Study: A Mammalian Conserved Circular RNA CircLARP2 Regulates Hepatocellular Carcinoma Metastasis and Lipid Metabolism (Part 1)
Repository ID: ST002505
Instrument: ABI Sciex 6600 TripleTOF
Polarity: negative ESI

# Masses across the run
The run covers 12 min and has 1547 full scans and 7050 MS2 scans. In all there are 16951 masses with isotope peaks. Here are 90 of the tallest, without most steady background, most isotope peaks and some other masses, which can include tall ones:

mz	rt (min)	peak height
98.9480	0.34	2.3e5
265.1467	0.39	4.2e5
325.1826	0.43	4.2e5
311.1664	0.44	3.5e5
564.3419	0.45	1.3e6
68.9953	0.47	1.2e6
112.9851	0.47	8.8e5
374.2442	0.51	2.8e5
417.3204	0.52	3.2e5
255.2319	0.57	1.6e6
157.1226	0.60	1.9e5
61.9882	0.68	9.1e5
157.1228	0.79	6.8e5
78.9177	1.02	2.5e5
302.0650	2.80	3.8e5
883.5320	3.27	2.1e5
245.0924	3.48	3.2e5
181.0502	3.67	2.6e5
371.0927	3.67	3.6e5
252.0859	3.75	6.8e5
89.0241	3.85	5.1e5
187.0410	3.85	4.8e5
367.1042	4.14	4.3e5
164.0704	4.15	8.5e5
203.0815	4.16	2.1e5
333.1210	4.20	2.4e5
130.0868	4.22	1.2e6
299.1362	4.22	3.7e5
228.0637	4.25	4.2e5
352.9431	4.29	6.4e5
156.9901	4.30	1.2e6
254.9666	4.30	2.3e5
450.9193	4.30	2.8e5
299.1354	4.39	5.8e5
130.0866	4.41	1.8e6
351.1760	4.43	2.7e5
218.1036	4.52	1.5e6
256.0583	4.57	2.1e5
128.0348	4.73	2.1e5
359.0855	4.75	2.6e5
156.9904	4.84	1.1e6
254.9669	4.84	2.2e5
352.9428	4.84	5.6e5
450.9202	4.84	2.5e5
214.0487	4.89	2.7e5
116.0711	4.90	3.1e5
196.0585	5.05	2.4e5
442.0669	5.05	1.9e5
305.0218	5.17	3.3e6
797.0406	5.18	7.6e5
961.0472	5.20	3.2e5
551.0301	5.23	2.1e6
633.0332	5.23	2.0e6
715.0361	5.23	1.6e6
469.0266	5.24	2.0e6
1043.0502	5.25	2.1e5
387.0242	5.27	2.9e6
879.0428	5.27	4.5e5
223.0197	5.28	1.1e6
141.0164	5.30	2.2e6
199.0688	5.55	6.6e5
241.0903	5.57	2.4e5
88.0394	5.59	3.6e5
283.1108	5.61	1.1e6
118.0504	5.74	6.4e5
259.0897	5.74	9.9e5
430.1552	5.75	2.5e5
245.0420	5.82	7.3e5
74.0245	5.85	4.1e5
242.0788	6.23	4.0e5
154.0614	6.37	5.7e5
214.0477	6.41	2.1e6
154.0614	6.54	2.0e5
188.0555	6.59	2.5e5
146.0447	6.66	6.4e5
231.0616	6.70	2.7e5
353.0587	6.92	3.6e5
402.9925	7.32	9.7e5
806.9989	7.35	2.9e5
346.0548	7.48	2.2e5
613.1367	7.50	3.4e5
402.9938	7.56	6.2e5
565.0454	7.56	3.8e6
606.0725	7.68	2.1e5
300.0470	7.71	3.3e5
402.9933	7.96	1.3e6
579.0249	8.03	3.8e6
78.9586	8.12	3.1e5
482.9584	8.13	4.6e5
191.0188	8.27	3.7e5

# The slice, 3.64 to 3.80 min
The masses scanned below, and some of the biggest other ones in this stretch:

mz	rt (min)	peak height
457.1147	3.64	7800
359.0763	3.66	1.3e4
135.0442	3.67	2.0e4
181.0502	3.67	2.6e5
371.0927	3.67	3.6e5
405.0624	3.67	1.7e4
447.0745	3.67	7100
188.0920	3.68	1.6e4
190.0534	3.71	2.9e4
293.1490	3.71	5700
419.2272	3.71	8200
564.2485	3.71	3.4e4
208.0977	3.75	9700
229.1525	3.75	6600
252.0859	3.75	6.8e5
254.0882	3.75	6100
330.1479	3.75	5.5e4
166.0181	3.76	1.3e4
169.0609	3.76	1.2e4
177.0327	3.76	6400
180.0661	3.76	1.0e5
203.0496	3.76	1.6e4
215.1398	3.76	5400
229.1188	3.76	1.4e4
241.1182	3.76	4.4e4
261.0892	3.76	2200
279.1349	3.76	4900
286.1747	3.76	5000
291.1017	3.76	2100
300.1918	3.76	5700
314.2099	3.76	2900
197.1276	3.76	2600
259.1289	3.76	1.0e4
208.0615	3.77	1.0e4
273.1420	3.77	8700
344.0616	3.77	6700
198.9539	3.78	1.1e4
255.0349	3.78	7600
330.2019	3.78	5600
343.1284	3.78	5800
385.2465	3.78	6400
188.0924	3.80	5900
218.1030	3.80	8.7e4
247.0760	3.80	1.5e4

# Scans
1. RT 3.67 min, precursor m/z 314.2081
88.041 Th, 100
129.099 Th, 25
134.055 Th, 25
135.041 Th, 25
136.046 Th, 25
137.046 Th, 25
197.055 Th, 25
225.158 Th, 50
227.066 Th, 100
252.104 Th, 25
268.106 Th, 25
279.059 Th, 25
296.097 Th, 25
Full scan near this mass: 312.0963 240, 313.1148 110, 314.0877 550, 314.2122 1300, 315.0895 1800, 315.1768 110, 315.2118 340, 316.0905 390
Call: Composition C15H28N3O4-; not identified further. This scan alone may not settle the call. Some main peaks are unassigned, so the spectrum may be mixed.

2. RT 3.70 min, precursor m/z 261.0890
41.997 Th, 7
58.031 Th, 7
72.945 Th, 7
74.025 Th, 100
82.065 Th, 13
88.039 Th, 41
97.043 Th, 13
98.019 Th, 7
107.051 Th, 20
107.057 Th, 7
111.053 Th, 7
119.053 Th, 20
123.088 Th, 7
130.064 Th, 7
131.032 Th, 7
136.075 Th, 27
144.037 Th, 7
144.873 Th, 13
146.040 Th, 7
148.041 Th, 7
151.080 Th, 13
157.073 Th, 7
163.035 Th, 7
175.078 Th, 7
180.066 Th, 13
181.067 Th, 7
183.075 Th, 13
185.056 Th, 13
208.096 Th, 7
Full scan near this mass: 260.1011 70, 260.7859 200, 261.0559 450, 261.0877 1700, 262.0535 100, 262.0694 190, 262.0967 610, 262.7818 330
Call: Fragments with one fitting formula: 88.039 C3H6NO2-, 74.025 C2H4NO2-, 58.031 C2H4NO-. Often a marker: 74.025 (glycinate); isomers are possible. No formula scored well. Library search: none.

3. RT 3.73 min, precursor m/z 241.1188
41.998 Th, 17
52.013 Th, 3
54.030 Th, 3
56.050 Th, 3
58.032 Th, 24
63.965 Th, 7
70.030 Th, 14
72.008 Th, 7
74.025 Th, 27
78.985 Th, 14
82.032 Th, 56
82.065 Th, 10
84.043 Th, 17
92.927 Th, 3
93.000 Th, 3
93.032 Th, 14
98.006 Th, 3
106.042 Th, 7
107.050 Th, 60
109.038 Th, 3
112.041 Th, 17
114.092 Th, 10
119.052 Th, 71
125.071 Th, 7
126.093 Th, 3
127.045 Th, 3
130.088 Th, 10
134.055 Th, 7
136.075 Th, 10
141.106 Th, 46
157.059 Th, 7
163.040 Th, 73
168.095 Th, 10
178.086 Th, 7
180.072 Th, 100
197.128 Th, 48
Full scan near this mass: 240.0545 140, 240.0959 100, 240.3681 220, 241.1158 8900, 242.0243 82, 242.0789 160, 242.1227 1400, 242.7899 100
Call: Losses from the precursor: CO2 to 197.128. Fragments: 197.128 C10H17N2O2-, 163.040 C9H7O3-, 119.052 C8H7O-, 107.050 C7H7O-. Ion C11H17N2O4-, likely [M-H]- of C11H18N2O4; structure open. (p = 0.94) Class: Carboxylic acids and derivatives.

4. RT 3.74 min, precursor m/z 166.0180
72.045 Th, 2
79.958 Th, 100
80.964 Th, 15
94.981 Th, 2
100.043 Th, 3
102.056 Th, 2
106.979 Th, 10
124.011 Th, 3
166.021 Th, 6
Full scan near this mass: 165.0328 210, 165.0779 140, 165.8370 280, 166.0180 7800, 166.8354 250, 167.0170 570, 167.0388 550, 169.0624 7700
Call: Reads as inorganic or metal-containing ion. (p = 0.80)

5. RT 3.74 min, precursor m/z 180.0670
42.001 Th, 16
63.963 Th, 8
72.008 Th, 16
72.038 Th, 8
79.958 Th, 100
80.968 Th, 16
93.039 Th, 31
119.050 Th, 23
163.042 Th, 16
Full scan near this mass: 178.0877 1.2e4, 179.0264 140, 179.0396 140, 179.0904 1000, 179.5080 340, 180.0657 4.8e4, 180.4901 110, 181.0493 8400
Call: Peaks explained: 119.050 C8H7O-, 72.008 C2H2NO2-. Composition C9H10NO3-; not identified further. Some main peaks are unassigned, so the spectrum may be mixed.

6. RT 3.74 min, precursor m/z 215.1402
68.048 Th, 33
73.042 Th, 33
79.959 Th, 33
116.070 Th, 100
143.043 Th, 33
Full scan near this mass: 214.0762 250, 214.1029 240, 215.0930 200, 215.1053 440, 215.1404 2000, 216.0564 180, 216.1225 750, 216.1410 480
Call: Tentative composition C10H19N2O3-. This scan alone may not settle the call. Some main peaks are unassigned, so the spectrum may be mixed.

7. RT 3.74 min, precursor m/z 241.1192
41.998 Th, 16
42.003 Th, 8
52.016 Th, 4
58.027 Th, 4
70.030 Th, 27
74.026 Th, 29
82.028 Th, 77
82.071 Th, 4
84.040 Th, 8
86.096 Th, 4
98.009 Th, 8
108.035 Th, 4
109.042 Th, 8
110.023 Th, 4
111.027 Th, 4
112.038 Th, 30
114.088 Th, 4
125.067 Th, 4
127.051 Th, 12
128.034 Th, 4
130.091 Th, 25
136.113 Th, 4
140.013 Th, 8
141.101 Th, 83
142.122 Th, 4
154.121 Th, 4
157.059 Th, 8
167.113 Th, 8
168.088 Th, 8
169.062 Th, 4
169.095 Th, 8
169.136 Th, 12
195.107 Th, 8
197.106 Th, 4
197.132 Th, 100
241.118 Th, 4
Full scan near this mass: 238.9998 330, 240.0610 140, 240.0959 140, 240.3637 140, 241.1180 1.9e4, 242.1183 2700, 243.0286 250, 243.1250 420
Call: Composition C11H17N2O4-; not identified further. This scan alone may not settle the call.

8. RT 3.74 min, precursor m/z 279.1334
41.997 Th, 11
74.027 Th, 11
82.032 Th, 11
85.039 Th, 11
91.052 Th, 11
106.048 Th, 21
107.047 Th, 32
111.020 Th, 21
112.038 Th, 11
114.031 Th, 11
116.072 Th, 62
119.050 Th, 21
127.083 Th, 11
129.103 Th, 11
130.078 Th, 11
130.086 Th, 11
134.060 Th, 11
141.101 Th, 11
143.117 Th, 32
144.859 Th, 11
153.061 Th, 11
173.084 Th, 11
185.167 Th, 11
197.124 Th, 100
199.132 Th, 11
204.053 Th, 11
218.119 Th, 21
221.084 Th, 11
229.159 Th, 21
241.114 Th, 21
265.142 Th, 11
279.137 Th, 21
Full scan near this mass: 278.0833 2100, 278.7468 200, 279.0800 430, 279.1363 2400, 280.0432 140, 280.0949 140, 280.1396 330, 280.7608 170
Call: Composition C14H19N2O4-; not identified further. This scan alone may not settle the call. Some main peaks are unassigned, so the spectrum may be mixed.

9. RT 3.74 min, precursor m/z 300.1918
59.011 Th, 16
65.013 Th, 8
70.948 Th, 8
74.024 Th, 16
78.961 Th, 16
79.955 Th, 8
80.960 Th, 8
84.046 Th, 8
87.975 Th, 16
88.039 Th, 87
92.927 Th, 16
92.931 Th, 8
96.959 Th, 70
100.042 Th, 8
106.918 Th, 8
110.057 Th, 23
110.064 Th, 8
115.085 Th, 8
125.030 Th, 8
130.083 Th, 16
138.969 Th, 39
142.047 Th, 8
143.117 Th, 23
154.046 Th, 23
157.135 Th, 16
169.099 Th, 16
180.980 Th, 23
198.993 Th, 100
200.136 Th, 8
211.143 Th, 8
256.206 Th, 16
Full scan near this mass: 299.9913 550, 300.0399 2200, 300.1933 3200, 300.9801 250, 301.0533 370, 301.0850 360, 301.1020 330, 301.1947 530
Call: Tentative composition C14H26N3O4-. The call may need more than this one scan. Some main peaks are unassigned, so the spectrum may be mixed. The spectrum may be mixed.

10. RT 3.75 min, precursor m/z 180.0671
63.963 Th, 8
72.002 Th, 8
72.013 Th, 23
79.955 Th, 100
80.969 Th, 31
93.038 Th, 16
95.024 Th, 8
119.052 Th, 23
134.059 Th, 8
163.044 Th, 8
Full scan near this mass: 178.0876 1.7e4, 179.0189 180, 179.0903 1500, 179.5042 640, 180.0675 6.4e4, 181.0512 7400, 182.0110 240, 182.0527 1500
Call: Composition C9H10NO3-; not identified further. Some main peaks are unassigned, so the spectrum may be mixed.

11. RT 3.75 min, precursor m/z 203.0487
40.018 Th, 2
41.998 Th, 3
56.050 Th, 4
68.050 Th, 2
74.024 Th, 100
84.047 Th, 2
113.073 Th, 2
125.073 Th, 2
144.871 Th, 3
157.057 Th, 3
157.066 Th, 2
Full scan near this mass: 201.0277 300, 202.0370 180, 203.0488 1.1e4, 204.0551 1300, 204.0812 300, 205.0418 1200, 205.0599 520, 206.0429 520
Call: Ion C7H11N2O3S-, likely [M-H]- of C7H12N2O3S; structure open. (p = 0.99). Class: Carboxylic acids and derivatives.
Candidates for C7H12N2O3S [M-H]-, with the chance of each: O=C(O)CNC(=O)C1CCSCN1 (in silico), p=13% | 2-[(2-methyl-1,3-thiazolidine-4-carbonyl)amino]acetic acid, CC1NC(C(=O)NCC(=O)O)CS1, p=6% | not listed, p=81%

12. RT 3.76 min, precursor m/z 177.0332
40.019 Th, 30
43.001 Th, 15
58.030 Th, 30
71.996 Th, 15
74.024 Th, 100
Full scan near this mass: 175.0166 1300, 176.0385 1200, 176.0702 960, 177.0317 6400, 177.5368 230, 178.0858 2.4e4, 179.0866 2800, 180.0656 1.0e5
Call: Assigned product ions: 74.024 C2H4NO2-, 58.030 C2H4NO-, 40.019 C2H2N-. Tentatively Cys-gly, NC(CS)C(=O)NCC(=O)O or a related isomer (C5H10N2O3S, [M-H]-). (p = 0.59). Class: Carboxylic acids and derivatives.
Candidates for C5H10N2O3S [M-H]-, with the chance of each: Cys-gly, NC(CS)C(=O)NCC(=O)O, p=44% | not listed, p=56%

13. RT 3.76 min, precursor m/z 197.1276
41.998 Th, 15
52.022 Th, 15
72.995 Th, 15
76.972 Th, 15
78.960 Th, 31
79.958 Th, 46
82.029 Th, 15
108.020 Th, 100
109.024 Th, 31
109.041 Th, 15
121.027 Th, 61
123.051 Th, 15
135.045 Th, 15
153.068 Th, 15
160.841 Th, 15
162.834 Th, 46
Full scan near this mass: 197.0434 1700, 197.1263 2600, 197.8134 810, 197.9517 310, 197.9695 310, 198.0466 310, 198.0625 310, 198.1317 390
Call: Composition C10H17N2O2-; not identified further. Possibly formed in the source. Some main peaks are unassigned, so the spectrum may be mixed. The spectrum may be mixed.

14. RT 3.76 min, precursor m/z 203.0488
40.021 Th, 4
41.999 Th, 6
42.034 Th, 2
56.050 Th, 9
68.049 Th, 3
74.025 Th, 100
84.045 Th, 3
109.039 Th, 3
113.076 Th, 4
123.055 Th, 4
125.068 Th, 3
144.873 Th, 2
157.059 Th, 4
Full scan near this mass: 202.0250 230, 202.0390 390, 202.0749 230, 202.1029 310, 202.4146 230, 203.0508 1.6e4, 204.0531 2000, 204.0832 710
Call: Peaks explained: 74.025 C2H4NO2-, 56.050 C3H6N-. Ion C7H11N2O3S-, likely [M-H]- of C7H12N2O3S; structure open. (p = 0.99). Class: Carboxylic acids and derivatives.
Candidates for C7H12N2O3S [M-H]-, with the chance of each: O=C(O)CNC(=O)C1CCSCN1 (in silico), p=13% | 2-[(2-methyl-1,3-thiazolidine-4-carbonyl)amino]acetic acid, CC1NC(C(=O)NCC(=O)O)CS1, p=6% | not listed, p=81%

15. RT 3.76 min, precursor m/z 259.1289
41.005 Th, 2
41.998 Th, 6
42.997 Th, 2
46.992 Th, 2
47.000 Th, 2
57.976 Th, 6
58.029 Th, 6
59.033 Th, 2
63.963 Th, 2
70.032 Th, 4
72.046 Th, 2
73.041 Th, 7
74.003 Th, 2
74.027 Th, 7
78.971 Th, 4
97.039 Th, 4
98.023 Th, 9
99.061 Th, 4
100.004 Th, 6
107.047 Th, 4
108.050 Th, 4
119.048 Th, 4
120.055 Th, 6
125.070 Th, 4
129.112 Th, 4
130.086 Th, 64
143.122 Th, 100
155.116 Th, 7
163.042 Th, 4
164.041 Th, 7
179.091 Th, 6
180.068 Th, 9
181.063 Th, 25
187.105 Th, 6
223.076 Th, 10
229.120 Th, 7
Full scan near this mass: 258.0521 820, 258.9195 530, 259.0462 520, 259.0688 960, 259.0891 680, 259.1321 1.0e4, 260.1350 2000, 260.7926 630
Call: Losses from the precursor: C5H7NO3 to 130.086. Tentative composition C11H19N2O5-. Some main peaks are unassigned, so the spectrum may be mixed.

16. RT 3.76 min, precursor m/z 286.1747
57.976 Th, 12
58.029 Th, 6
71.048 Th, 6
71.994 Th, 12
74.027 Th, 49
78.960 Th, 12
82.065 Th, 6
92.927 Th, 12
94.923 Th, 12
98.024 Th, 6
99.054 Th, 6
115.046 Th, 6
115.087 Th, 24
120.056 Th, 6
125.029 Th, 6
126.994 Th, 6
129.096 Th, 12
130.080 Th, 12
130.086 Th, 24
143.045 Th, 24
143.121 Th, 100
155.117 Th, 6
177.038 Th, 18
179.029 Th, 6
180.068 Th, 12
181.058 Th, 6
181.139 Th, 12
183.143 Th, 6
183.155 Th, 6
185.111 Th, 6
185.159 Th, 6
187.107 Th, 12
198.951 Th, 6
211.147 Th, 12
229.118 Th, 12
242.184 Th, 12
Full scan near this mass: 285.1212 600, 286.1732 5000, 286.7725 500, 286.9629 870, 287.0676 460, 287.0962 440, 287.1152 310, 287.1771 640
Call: Losses from the precursor: CO2 to 242.184. Tentative composition C13H24N3O4-. The call may need more than this one scan. Some main peaks are unassigned, so the spectrum may be mixed.

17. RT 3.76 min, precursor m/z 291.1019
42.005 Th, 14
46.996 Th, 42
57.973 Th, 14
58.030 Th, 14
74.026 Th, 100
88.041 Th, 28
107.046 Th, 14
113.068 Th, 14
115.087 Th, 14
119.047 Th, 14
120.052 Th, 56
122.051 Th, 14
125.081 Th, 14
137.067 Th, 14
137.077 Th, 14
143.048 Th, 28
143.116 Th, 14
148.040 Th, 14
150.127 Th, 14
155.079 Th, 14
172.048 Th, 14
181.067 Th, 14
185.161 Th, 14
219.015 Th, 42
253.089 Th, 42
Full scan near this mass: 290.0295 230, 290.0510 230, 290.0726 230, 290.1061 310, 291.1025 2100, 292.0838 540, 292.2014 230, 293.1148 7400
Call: Fragments with one fitting formula: 115.087 C5H11N2O-, 88.041 C3H6NO2-, 58.030 C2H4NO-. No formula scored well. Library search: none.

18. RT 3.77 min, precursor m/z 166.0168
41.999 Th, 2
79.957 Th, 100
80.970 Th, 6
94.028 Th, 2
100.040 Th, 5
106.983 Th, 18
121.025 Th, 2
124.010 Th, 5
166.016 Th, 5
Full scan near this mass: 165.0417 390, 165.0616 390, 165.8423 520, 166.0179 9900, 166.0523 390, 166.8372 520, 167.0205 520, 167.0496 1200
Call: [M-H]- of C4H9NO4S, probably N-Acetyltaurine, CC(=O)NCCS(=O)(=O)O. (p = 0.71). Class: Organic sulfonic acids and derivatives.
Candidates for C4H9NO4S [M-H]-, with the chance of each: N-Acetyltaurine, CC(=O)NCCS(=O)(=O)O, p=71% | not listed, p=29%

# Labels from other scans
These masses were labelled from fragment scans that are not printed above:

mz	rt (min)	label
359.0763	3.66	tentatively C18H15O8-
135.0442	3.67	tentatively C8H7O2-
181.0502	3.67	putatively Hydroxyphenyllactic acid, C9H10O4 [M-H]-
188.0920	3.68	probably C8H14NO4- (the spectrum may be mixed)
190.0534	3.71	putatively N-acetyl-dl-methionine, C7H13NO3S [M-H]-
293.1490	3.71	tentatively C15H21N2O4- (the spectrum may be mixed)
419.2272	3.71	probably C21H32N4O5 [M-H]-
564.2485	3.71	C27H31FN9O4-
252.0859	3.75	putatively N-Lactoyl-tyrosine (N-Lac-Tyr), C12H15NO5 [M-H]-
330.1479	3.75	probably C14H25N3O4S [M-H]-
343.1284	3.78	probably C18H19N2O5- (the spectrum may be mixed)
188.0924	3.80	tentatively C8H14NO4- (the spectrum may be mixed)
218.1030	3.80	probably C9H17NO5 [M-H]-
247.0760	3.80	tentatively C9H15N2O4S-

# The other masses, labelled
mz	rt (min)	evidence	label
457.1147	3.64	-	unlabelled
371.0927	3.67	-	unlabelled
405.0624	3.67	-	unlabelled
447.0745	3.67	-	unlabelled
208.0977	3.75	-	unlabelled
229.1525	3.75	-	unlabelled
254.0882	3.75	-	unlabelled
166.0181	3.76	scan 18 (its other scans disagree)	likely N-Acetyltaurine, C4H9NO4S [M-H]-
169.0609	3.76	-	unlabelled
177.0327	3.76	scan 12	tentatively Cys-gly or an isomer, C5H10N2O3S [M-H]-
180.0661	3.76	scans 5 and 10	probably C9H10NO3- (the spectrum may be mixed)
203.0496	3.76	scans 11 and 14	probably C7H12N2O3S [M-H]-
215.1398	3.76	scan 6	tentatively C10H19N2O3- (the spectrum may be mixed)
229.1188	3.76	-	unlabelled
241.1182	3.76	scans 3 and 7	probably C11H18N2O4 [M-H]-
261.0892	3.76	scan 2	unlabelled
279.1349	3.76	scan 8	probably C14H19N2O4- (the spectrum may be mixed)
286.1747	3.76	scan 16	tentatively C13H24N3O4- (the spectrum may be mixed)
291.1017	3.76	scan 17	unlabelled
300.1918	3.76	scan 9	tentatively C14H26N3O4- (the spectrum may be mixed)
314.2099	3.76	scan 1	probably C15H28N3O4- (the spectrum may be mixed)
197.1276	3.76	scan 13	probably C10H17N2O2- (the spectrum may be mixed)
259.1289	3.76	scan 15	tentatively C11H19N2O5- (the spectrum may be mixed)
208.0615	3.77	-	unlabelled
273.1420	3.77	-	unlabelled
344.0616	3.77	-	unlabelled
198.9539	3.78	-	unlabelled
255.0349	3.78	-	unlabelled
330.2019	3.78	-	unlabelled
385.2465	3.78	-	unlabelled